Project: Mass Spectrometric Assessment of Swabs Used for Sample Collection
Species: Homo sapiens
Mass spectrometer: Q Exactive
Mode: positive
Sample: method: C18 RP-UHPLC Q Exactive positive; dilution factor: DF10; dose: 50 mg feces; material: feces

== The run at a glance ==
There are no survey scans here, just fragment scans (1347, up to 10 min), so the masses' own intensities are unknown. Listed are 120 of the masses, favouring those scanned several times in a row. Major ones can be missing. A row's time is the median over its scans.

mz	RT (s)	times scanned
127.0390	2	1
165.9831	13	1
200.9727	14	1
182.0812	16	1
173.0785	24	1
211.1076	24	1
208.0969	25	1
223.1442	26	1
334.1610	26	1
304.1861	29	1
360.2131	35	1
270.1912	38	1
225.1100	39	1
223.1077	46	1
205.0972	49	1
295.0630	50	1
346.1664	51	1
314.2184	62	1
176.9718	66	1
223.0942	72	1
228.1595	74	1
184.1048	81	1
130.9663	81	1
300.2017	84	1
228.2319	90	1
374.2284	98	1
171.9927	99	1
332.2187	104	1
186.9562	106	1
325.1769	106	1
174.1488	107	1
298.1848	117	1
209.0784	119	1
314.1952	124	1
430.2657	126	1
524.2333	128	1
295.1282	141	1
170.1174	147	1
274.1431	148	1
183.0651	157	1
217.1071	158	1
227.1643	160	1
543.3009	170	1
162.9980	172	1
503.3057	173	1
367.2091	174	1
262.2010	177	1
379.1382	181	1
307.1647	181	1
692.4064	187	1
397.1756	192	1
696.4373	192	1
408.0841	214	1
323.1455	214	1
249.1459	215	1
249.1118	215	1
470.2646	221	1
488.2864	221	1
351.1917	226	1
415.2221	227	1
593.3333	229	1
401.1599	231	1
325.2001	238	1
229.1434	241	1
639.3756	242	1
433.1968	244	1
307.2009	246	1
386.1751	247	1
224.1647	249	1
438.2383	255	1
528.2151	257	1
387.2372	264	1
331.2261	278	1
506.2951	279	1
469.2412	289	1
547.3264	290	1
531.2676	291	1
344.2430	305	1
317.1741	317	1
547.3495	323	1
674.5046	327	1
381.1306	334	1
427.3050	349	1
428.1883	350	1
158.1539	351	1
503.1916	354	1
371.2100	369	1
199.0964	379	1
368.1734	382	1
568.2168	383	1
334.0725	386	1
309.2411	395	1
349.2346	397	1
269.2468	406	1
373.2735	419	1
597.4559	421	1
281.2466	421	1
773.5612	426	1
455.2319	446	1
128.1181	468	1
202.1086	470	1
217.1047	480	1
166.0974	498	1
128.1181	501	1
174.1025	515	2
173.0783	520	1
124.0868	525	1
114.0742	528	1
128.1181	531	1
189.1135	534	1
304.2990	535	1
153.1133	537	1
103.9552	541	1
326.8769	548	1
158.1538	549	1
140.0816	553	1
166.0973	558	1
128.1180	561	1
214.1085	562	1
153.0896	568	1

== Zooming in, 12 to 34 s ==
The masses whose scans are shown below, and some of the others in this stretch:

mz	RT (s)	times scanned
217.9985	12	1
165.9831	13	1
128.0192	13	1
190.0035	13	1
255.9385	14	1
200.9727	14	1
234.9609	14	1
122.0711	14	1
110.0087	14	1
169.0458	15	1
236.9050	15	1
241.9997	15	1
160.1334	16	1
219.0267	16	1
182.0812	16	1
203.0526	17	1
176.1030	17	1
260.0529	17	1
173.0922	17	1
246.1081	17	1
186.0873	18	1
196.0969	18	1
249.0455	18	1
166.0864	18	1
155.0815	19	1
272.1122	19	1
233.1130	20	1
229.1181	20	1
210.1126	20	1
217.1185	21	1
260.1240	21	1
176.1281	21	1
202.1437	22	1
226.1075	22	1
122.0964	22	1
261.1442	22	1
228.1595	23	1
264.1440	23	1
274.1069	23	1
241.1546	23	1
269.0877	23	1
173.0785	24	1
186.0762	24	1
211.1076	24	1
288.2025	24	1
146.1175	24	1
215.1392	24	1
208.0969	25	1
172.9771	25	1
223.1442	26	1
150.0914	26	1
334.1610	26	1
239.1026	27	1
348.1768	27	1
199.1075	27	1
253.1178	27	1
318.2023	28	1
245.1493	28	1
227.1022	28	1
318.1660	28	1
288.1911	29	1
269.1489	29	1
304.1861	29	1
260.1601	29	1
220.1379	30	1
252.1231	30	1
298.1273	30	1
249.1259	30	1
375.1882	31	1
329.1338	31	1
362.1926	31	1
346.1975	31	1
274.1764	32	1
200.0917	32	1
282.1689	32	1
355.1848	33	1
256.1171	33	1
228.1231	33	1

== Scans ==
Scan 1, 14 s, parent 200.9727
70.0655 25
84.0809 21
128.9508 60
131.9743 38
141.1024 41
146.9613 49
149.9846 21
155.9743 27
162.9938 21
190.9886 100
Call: Probably not a sample metabolite as such: calcium adduct ion, CaC8H3NO3+. A better scan would help confirm this.

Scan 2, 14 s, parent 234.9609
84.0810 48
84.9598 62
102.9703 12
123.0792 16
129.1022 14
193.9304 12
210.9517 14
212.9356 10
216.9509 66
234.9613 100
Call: Reads as inorganic or metal-containing ion. A better scan would help confirm this.

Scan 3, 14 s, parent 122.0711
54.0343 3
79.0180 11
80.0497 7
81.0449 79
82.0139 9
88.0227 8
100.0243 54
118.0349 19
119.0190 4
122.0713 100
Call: Best ion formula, uncertain: C6H8N3+. This spectrum alone may not be enough to confirm it.

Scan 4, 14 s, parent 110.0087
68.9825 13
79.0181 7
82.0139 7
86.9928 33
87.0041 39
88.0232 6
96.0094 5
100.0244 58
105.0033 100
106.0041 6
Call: Probably not a sample metabolite as such: magnesium adduct ion, MgC3H4NO2+.

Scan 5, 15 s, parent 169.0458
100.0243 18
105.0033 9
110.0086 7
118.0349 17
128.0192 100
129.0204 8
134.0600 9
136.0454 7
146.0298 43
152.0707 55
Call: Probably not a sample metabolite as such: magnesium adduct ion, MgC5H9N2O3+. A better scan would help confirm this.

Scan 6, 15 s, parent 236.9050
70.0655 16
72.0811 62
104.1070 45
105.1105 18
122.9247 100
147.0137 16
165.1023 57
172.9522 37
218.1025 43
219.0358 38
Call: No formula scored well. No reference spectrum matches.

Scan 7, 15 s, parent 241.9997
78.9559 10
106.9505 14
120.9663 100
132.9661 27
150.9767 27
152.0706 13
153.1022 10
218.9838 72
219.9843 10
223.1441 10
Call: Reads as inorganic or metal-containing ion. A better scan would help confirm this.

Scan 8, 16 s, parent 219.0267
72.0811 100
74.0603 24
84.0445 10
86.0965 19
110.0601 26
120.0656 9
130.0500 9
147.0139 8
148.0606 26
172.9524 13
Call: Small ions: 130.0500 C5H8NO3+, 84.0445 C4H6NO+, 74.0603 C3H8NO+. No formula scored well. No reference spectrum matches.

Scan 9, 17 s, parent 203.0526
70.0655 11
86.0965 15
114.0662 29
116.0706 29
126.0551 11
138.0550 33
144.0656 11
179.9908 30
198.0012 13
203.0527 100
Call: Small ions: 126.0551 C6H8NO2+. No formula scored well. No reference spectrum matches.

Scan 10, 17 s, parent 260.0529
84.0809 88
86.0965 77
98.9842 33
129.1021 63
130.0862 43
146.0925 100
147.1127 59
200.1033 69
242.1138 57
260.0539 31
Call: Best ion formula, uncertain: C11H11NNaO5+. Another ion of the same compound would help confirm this.

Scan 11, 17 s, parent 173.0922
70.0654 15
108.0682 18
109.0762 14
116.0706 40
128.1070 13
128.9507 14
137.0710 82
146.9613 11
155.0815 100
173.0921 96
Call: Ion C7H13N2O3+, likely [M+H]+ of C7H12N2O3; structure open.
Ranked candidates for C7H12N2O3 [M+H]+: 4-(1H-imidazol-5-yl)butane-1,2,3-triol, OCC(O)C(O)Cc1cnc[nH]1 (0.38) | none of these (0.62)
Peaks: 173.0921: C7H13N2O3+ precursor | 155.0815: C7H11N2O2+ | 137.0710: C7H9N2O+ | 116.0706: C5H10NO2+ | 109.0762: C6H9N2+ | 108.0682: C6H8N2+• | 70.0654: C4H8N+

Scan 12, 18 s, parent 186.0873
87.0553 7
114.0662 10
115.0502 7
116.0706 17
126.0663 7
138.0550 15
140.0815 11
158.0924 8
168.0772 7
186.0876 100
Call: Best ion formula, uncertain: C7H12N3O3+.
Peaks: 186.0876: C7H12N3O3+ precursor | 168.0772: C7H10N3O2+ | 158.0924: C6H12N3O2+ | 140.0815: C6H10N3O+ | 126.0663: C5H8N3O+ | 116.0706: C5H10NO2+ | 115.0502: C4H7N2O2+ | 114.0662: C4H8N3O+ | 87.0553: C3H7N2O+

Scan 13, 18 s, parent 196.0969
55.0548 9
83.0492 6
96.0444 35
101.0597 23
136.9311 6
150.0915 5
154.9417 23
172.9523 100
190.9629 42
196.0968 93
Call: Composition C10H14NO3+; not identified further.

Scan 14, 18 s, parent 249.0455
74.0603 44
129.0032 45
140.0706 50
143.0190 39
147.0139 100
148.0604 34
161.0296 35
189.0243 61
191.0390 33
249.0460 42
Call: Mass differences fit C2H4O2 to 189.0243. No formula scored well. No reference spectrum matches.

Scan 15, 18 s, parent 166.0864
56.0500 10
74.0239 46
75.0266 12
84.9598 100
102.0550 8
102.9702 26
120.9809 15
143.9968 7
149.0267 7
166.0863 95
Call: Composition C9H12NO2+; not identified further. A better scan would help confirm this. Some main peaks are unassigned, so the spectrum may be mixed.

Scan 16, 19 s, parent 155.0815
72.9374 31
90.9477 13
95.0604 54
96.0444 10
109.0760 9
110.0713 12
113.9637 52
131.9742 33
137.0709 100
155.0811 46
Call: Comes out with scan 11, and together they fit one molecule, C7H12N2O3, as [M+H]+ there and [M+H-H2O]+ here. That would make the ion C7H11N2O2+.
Peaks: 155.0811: C7H11N2O2+ precursor | 137.0709: C7H9N2O+ | 109.0760: C6H9N2+ | 96.0444: C5H6NO+ | 95.0604: C5H7N2+

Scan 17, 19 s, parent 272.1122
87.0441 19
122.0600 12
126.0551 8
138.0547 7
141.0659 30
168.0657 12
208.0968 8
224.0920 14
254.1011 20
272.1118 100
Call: Best ion formula, uncertain: C12H18NO6+. Another ion of the same compound would help confirm this.
Peaks: 272.1118: C12H18NO6+ precursor | 254.1011: C12H16NO5+ | 224.0920: C11H14NO4+ | 208.0968: C11H14NO3+ | 168.0657: C8H10NO3+ | 138.0547: C7H8NO2+ | 126.0551: C6H8NO2+ | 122.0600: C7H8NO+ | 87.0441: C4H7O2+

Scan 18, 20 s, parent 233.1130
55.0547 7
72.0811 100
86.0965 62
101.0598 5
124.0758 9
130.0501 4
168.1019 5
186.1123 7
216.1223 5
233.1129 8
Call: Ion C9H17N2O5+, likely [M+H]+ of C9H16N2O5; structure open. Likely class: Carboxylic acids and derivatives.
Peaks: 233.1129: C9H17N2O5+ precursor | 130.0501: C5H8NO3+ | 124.0758: C7H10NO+ | 101.0598: C5H9O2+ | 86.0965: C5H12N+ | 72.0811: C4H10N+ | 55.0547: C4H7+

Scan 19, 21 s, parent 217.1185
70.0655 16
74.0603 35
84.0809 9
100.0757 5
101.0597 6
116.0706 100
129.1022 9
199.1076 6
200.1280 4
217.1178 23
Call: Ion C9H17N2O4+, likely [M+H]+ of C9H16N2O4; structure open. Likely class: Carboxylic acids and derivatives.
Ranked candidates for C9H16N2O4 [M+H]+: H-thr-pro-oh, CC(O)C(N)C(=O)N1CCCC1C(=O)O (0.46) | none of these (0.54)
Peaks: 217.1178: C9H17N2O4+ precursor | 199.1076: C9H15N2O3+ | 129.1022: C6H13N2O+ | 116.0706: C5H10NO2+ | 101.0597: C5H9O2+ | 100.0757: C5H10NO+ | 84.0809: C5H10N+ | 74.0603: C3H8NO+ | 70.0655: C4H8N+

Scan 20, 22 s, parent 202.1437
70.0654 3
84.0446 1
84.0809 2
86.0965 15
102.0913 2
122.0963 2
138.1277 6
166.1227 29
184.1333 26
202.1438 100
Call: Level 3: related to the [M+H]+ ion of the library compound, CC(O)CNCCCCCC(=O)O, with +C (+12.0000 Da). Ion C10H20NO3+, neutral C10H19NO3. The scaffold is a hypothesis.
Peaks: 202.1438: C10H20NO3+ precursor | 184.1333: C10H18NO2+ | 166.1227: C10H16NO+ | 138.1277: C9H16N+ | 84.0809: C5H10N+ | 70.0654: C4H8N+

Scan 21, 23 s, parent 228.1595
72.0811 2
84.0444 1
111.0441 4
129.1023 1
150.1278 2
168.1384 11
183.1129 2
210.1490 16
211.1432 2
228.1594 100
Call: Ion C12H22NO3+, likely [M+H]+ of C12H21NO3; structure open.
Peaks: 228.1594: C12H22NO3+ precursor | 210.1490: C12H20NO2+ | 168.1384: C10H18NO+ | 150.1278: C10H16N+ | 111.0441: C6H7O2+ | 84.0444: C4H6NO+ | 72.0811: C4H10N+

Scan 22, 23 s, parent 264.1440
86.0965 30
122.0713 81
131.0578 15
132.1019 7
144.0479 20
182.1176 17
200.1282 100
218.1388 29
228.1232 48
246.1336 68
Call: Ion C11H22NO6+, likely [M+H]+ of C11H21NO6; structure open. Likely class: Carboxylic acids and derivatives.
Ranked candidates for C11H21NO6 [M+H]+: CC(C)CC(NCC(=O)C(O)C(O)CO)C(=O)O (0.19) | CC(C)CC(NCC1(O)OCC(O)C1O)C(=O)O (in silico) (0.06) | none of these (0.75)
Peaks: 246.1336: C11H20NO5+ | 228.1232: C11H18NO4+ | 218.1388: C10H20NO4+ | 200.1282: C10H18NO3+ | 182.1176: C10H16NO2+ | 132.1019: C6H14NO2+ | 86.0965: C5H12N+

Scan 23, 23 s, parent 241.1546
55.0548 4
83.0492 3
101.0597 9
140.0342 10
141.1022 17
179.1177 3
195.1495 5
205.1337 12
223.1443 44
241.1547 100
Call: Composition C12H21N2O3+; not identified further.
Ranked candidates for C12H20N2O3 [M+H]+: O=C(O)CCCCN1CCCC2C(=O)NCC21 (0.18) | none of these (0.82)
Peaks: 241.1547: C12H21N2O3+ precursor | 223.1443: C12H19N2O2+ | 205.1337: C12H17N2O+ | 195.1495: C11H19N2O+ | 179.1177: C10H15N2O+ | 141.1022: C7H13N2O+ | 140.0342: C6H6NO3+ | 101.0597: C5H9O2+ | 83.0492: C5H7O+ | 55.0548: C4H7+

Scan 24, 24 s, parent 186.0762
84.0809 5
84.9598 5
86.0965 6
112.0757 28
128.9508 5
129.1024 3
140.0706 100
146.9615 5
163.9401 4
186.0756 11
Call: Composition C8H12NO4+; not identified further.
Ranked candidates for C8H11NO4 [M+H]+: 1-(2-oxopropanoyl)pyrrolidine-2-carboxylic acid, CC(=O)C(=O)N1CCCC1C(=O)O (0.23) | none of these (0.77)
Peaks: 186.0756: C8H12NO4+ precursor | 140.0706: C7H10NO2+ | 112.0757: C6H10NO+ | 86.0965: C5H12N+ | 84.0809: C5H10N+

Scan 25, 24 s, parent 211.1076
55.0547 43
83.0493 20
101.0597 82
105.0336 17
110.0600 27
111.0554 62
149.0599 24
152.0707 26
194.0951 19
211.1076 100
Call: Best ion formula, uncertain: C10H15N2O3+.
Peaks: 211.1076: C10H15N2O3+ precursor | 152.0707: C8H10NO2+ | 149.0599: C9H9O2+ | 111.0554: C5H7N2O+ | 110.0600: C6H8NO+ | 105.0336: C7H5O+ | 101.0597: C5H9O2+ | 83.0493: C5H7O+ | 55.0547: C4H7+

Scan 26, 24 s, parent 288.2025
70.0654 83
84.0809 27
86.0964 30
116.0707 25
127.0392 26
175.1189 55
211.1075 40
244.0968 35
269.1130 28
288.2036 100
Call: Ion C12H26N5O3+, likely [M+H]+ of C12H25N5O3; structure open. Likely class: Carboxylic acids and derivatives.
Peaks: 288.2036: C12H26N5O3+ precursor | 175.1189: C6H15N4O2+ | 127.0392: C6H7O3+ | 116.0707: C5H10NO2+ | 86.0964: C5H12N+ | 84.0809: C5H10N+ | 70.0654: C4H8N+

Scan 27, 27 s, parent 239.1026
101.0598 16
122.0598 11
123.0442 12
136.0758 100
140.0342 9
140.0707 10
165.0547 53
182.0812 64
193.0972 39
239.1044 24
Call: Formula C11H14N2O4, ion [M+H]+. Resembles Gly-Tyr (NCC(O)=NC(Cc1ccc(O)cc1)C(=O)O) but not peak for peak; possibly an isomer. Belongs to Organic acids and derivatives / Carboxylic acids and derivatives.
Peaks: 239.1044: C11H15N2O4+ precursor | 193.0972: C10H13N2O2+ | 182.0812: C9H12NO3+ | 165.0547: C9H9O3+ | 140.0707: C7H10NO2+ | 140.0342: C6H6NO3+ | 136.0758: C8H10NO+ | 123.0442: C7H7O2+

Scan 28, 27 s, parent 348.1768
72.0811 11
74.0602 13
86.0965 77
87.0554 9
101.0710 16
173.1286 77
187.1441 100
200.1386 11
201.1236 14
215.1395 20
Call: Ion C14H26N3O7+, likely [M+H]+ of C14H25N3O7; structure open. Likely class: Polypeptides.
Peaks: 215.1395: C10H19N2O3+ | 201.1236: C9H17N2O3+ | 200.1386: C9H18N3O2+ | 187.1441: C9H19N2O2+ | 173.1286: C8H17N2O2+ | 101.0710: C4H9N2O+ | 87.0554: C3H7N2O+ | 86.0965: C5H12N+ | 74.0602: C3H8NO+ | 72.0811: C4H10N+

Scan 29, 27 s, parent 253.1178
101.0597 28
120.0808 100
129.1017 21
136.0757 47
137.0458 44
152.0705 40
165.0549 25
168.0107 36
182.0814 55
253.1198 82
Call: Ion C12H17N2O4+, likely [M+H]+ of C12H16N2O4; structure open.
Ranked candidates for C12H16N2O4 [M+H]+: CC(N)C(=O)NC(Cc1ccc(O)cc1)C(=O)O (0.44) | H-Beta-Ala-Tyr-OH, NCCC(=O)NC(Cc1ccc(O)cc1)C(=O)O (0.11) | CNCC(=O)NC(Cc1ccc(O)cc1)C(=O)O (0.03) | none of these (0.42)
Peaks: 253.1198: C12H17N2O4+ precursor | 182.0814: C9H12NO3+ | 165.0549: C9H9O3+ | 152.0705: C8H10NO2+ | 136.0757: C8H10NO+ | 129.1017: C6H13N2O+ | 120.0808: C8H10N+ | 101.0597: C5H9O2+

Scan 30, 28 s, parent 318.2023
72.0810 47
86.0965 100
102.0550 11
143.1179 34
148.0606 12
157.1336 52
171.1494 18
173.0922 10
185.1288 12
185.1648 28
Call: Ion C14H28N3O5+, likely [M+H]+ of C14H27N3O5; structure open. Likely class: Polypeptides.
Peaks: 185.1648: C10H21N2O+ | 185.1288: C9H17N2O2+ | 173.0922: C7H13N2O3+ | 171.1494: C9H19N2O+ | 157.1336: C8H17N2O+ | 148.0606: C5H10NO4+ | 143.1179: C7H15N2O+ | 102.0550: C4H8NO2+ | 86.0965: C5H12N+ | 72.0810: C4H10N+

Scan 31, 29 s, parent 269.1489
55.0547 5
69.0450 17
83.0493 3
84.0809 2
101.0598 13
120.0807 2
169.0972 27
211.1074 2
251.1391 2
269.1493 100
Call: Best ion formula, uncertain: C13H21N2O4+. Another ion of the same compound would help confirm this.
Peaks: 269.1493: C13H21N2O4+ precursor | 251.1391: C13H19N2O3+ | 211.1074: C10H15N2O3+ | 169.0972: C8H13N2O2+ | 120.0807: C8H10N+ | 101.0598: C5H9O2+ | 84.0809: C5H10N+ | 83.0493: C5H7O+ | 69.0450: C3H5N2+ | 55.0547: C4H7+

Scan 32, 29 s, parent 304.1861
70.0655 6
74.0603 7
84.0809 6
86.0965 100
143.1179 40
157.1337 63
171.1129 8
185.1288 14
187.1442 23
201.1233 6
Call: Ion C13H26N3O5+, likely [M+H]+ of C13H25N3O5; structure open. Likely class: Polypeptides.
Ranked candidates for C13H25N3O5 [M+H]+: Ile-Ala-Thr, CCC(C)C(N)C(=O)NC(C)C(=O)NC(C(=O)O)C(C)O (0.24) | Leu-Ala-Thr, CC(C)CC(N)C(=O)NC(C)C(=O)NC(C(=O)O)C(C)O (0.06) | none of these (0.70)
Peaks: 201.1233: C9H17N2O3+ | 187.1442: C9H19N2O2+ | 185.1288: C9H17N2O2+ | 171.1129: C8H15N2O2+ | 157.1337: C8H17N2O+ | 143.1179: C7H15N2O+ | 86.0965: C5H12N+ | 84.0809: C5H10N+ | 74.0603: C3H8NO+ | 70.0655: C4H8N+

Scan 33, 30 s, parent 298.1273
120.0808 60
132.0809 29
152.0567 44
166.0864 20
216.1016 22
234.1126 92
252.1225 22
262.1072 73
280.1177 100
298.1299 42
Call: Ion C14H20NO6+, likely [M+H]+ of C14H19NO6; structure open. Likely class: Carboxylic acids and derivatives.
Ranked candidates for C14H19NO6 [M+H]+: O=C(O)C(Cc1ccccc1)NCC1(O)OCC(O)C1O (0.24) | O=C(O)C(Cc1ccccc1)NCC(=O)C(O)C(O)CO (0.19) | none of these (0.57)
Peaks: 298.1299: C14H20NO6+ precursor | 280.1177: C14H18NO5+ | 262.1072: C14H16NO4+ | 252.1225: C13H18NO4+ | 234.1126: C13H16NO3+ | 216.1016: C13H14NO2+ | 166.0864: C9H12NO2+ | 132.0809: C9H10N+ | 120.0808: C8H10N+

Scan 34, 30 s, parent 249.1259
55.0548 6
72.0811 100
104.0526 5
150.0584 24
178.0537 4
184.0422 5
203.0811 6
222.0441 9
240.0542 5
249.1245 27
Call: Level 3: C10H20N2O3S | [M+H]+ | CSCCC(NC(=O)C(N)C(C)C)C(=O)O or isomer. Belongs to Organic acids and derivatives / Carboxylic acids and derivatives.
Peaks: 249.1245: C10H21N2O3S+ precursor | 150.0584: C5H12NO2S+ | 104.0526: C4H10NS+ | 72.0811: C4H10N+ | 55.0548: C4H7+

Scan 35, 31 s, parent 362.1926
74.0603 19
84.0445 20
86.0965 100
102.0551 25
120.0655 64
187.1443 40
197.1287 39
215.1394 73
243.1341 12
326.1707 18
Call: Ion C15H28N3O7+, likely [M+H]+ of C15H27N3O7; structure open. Likely class: Polypeptides.
Ranked candidates for C15H27N3O7 [M+H]+: Leu-Thr-Glu, CC(C)CC(N)C(=O)NC(C(=O)NC(CCC(=O)O)C(=O)O)C(C)O (0.12) | Ile-Thr-Glu, CCC(C)C(N)C(=O)NC(C(=O)NC(CCC(=O)O)C(=O)O)C(C)O (0.09) | none of these (0.79)
Peaks: 326.1707: C15H24N3O5+ | 243.1341: C11H19N2O4+ | 215.1394: C10H19N2O3+ | 197.1287: C10H17N2O2+ | 187.1443: C9H19N2O2+ | 120.0655: C4H10NO3+ | 102.0551: C4H8NO2+ | 86.0965: C5H12N+ | 84.0445: C4H6NO+ | 74.0603: C3H8NO+

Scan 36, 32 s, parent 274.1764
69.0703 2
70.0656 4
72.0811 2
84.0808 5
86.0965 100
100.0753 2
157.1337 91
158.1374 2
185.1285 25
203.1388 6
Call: Ion C12H24N3O4+, likely [M+H]+ of C12H23N3O4; structure open. Likely class: Polypeptides.
Ranked candidates for C12H23N3O4 [M+H]+: Ile-Ala-Ala, CCC(C)C(N)C(=O)NC(C)C(=O)NC(C)C(=O)O (0.15) | Leu-Ala-Ala, CC(C)CC(N)C(=O)NC(C)C(=O)NC(C)C(=O)O (0.11) | none of these (0.74)
Peaks: 203.1388: C9H19N2O3+ | 185.1285: C9H17N2O2+ | 157.1337: C8H17N2O+ | 86.0965: C5H12N+ | 84.0808: C5H10N+ | 70.0656: C4H8N+

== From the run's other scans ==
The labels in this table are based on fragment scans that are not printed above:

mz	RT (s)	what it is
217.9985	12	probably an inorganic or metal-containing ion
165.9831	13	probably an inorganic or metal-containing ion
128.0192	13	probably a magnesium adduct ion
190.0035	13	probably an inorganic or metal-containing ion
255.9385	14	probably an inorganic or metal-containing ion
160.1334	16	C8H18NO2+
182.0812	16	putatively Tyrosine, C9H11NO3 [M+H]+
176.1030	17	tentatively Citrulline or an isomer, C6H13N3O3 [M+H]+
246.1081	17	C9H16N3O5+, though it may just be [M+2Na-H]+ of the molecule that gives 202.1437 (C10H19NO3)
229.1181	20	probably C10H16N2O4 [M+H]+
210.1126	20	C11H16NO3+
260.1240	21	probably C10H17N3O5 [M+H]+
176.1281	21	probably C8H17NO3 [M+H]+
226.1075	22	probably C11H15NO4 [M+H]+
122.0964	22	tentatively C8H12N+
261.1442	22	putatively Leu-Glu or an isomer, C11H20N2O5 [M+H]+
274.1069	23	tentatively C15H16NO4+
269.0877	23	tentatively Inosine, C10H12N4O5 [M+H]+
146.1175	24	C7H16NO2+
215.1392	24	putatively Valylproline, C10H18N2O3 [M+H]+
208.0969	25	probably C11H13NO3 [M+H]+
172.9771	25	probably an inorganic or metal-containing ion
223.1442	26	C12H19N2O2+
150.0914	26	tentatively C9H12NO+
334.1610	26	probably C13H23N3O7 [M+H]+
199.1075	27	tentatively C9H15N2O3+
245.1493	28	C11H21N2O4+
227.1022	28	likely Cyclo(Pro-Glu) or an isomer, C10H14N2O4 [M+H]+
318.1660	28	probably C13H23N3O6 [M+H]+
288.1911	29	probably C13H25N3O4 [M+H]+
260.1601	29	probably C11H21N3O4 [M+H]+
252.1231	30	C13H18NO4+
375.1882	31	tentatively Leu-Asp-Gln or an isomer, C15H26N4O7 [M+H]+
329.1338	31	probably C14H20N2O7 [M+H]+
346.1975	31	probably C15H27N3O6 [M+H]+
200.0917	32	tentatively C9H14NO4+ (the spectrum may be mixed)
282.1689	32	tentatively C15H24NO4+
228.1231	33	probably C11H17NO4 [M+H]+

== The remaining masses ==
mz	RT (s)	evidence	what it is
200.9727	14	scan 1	probably a calcium adduct ion
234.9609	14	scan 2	probably an inorganic or metal-containing ion
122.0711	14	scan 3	tentatively C6H8N3+
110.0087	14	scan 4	probably a magnesium adduct ion
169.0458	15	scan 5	probably a magnesium adduct ion
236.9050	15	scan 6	unassigned
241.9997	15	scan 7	probably an inorganic or metal-containing ion
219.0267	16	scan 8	unassigned
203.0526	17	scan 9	unassigned
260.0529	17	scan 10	tentatively C11H11NNaO5+
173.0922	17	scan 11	probably C7H12N2O3 [M+H]+
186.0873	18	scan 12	tentatively C7H12N3O3+
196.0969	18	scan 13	probably C10H14NO3+
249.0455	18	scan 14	unassigned
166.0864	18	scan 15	probably C9H12NO2+ (the spectrum may be mixed)
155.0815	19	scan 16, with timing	probably [M+H-H2O]+ of the molecule that gives 173.0922 (C7H12N2O3)
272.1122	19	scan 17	tentatively C12H18NO6+
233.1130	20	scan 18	probably C9H16N2O5 [M+H]+
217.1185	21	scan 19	probably C9H16N2O4 [M+H]+
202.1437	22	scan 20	probably C10H19NO3 [M+H]+
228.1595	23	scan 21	probably C12H21NO3 [M+H]+
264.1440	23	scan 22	probably C11H21NO6 [M+H]+
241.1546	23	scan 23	C12H21N2O3+
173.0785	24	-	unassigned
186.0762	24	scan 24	C8H12NO4+
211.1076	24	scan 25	tentatively C10H15N2O3+
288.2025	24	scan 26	probably C12H25N5O3 [M+H]+
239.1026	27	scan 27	tentatively Gly-Tyr or an isomer, C11H14N2O4 [M+H]+
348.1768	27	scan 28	probably C14H25N3O7 [M+H]+
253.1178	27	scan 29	probably C12H16N2O4 [M+H]+
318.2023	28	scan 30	probably C14H27N3O5 [M+H]+
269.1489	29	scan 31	tentatively C13H21N2O4+
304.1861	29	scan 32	probably C13H25N3O5 [M+H]+
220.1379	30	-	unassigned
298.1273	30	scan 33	probably C14H19NO6 [M+H]+
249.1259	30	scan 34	tentatively CSCCC(NC(=O)C(N)C(C)C)C(=O)O or an isomer, C10H20N2O3S [M+H]+
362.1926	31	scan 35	probably C15H27N3O7 [M+H]+
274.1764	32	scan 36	probably C12H23N3O4 [M+H]+
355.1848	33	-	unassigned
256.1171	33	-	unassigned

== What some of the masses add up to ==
- At 17 s, 2 masses probably come from one molecule, C7H12N2O3: 173.0922 [M+H]+ and 155.0815 [M+H-H2O]+.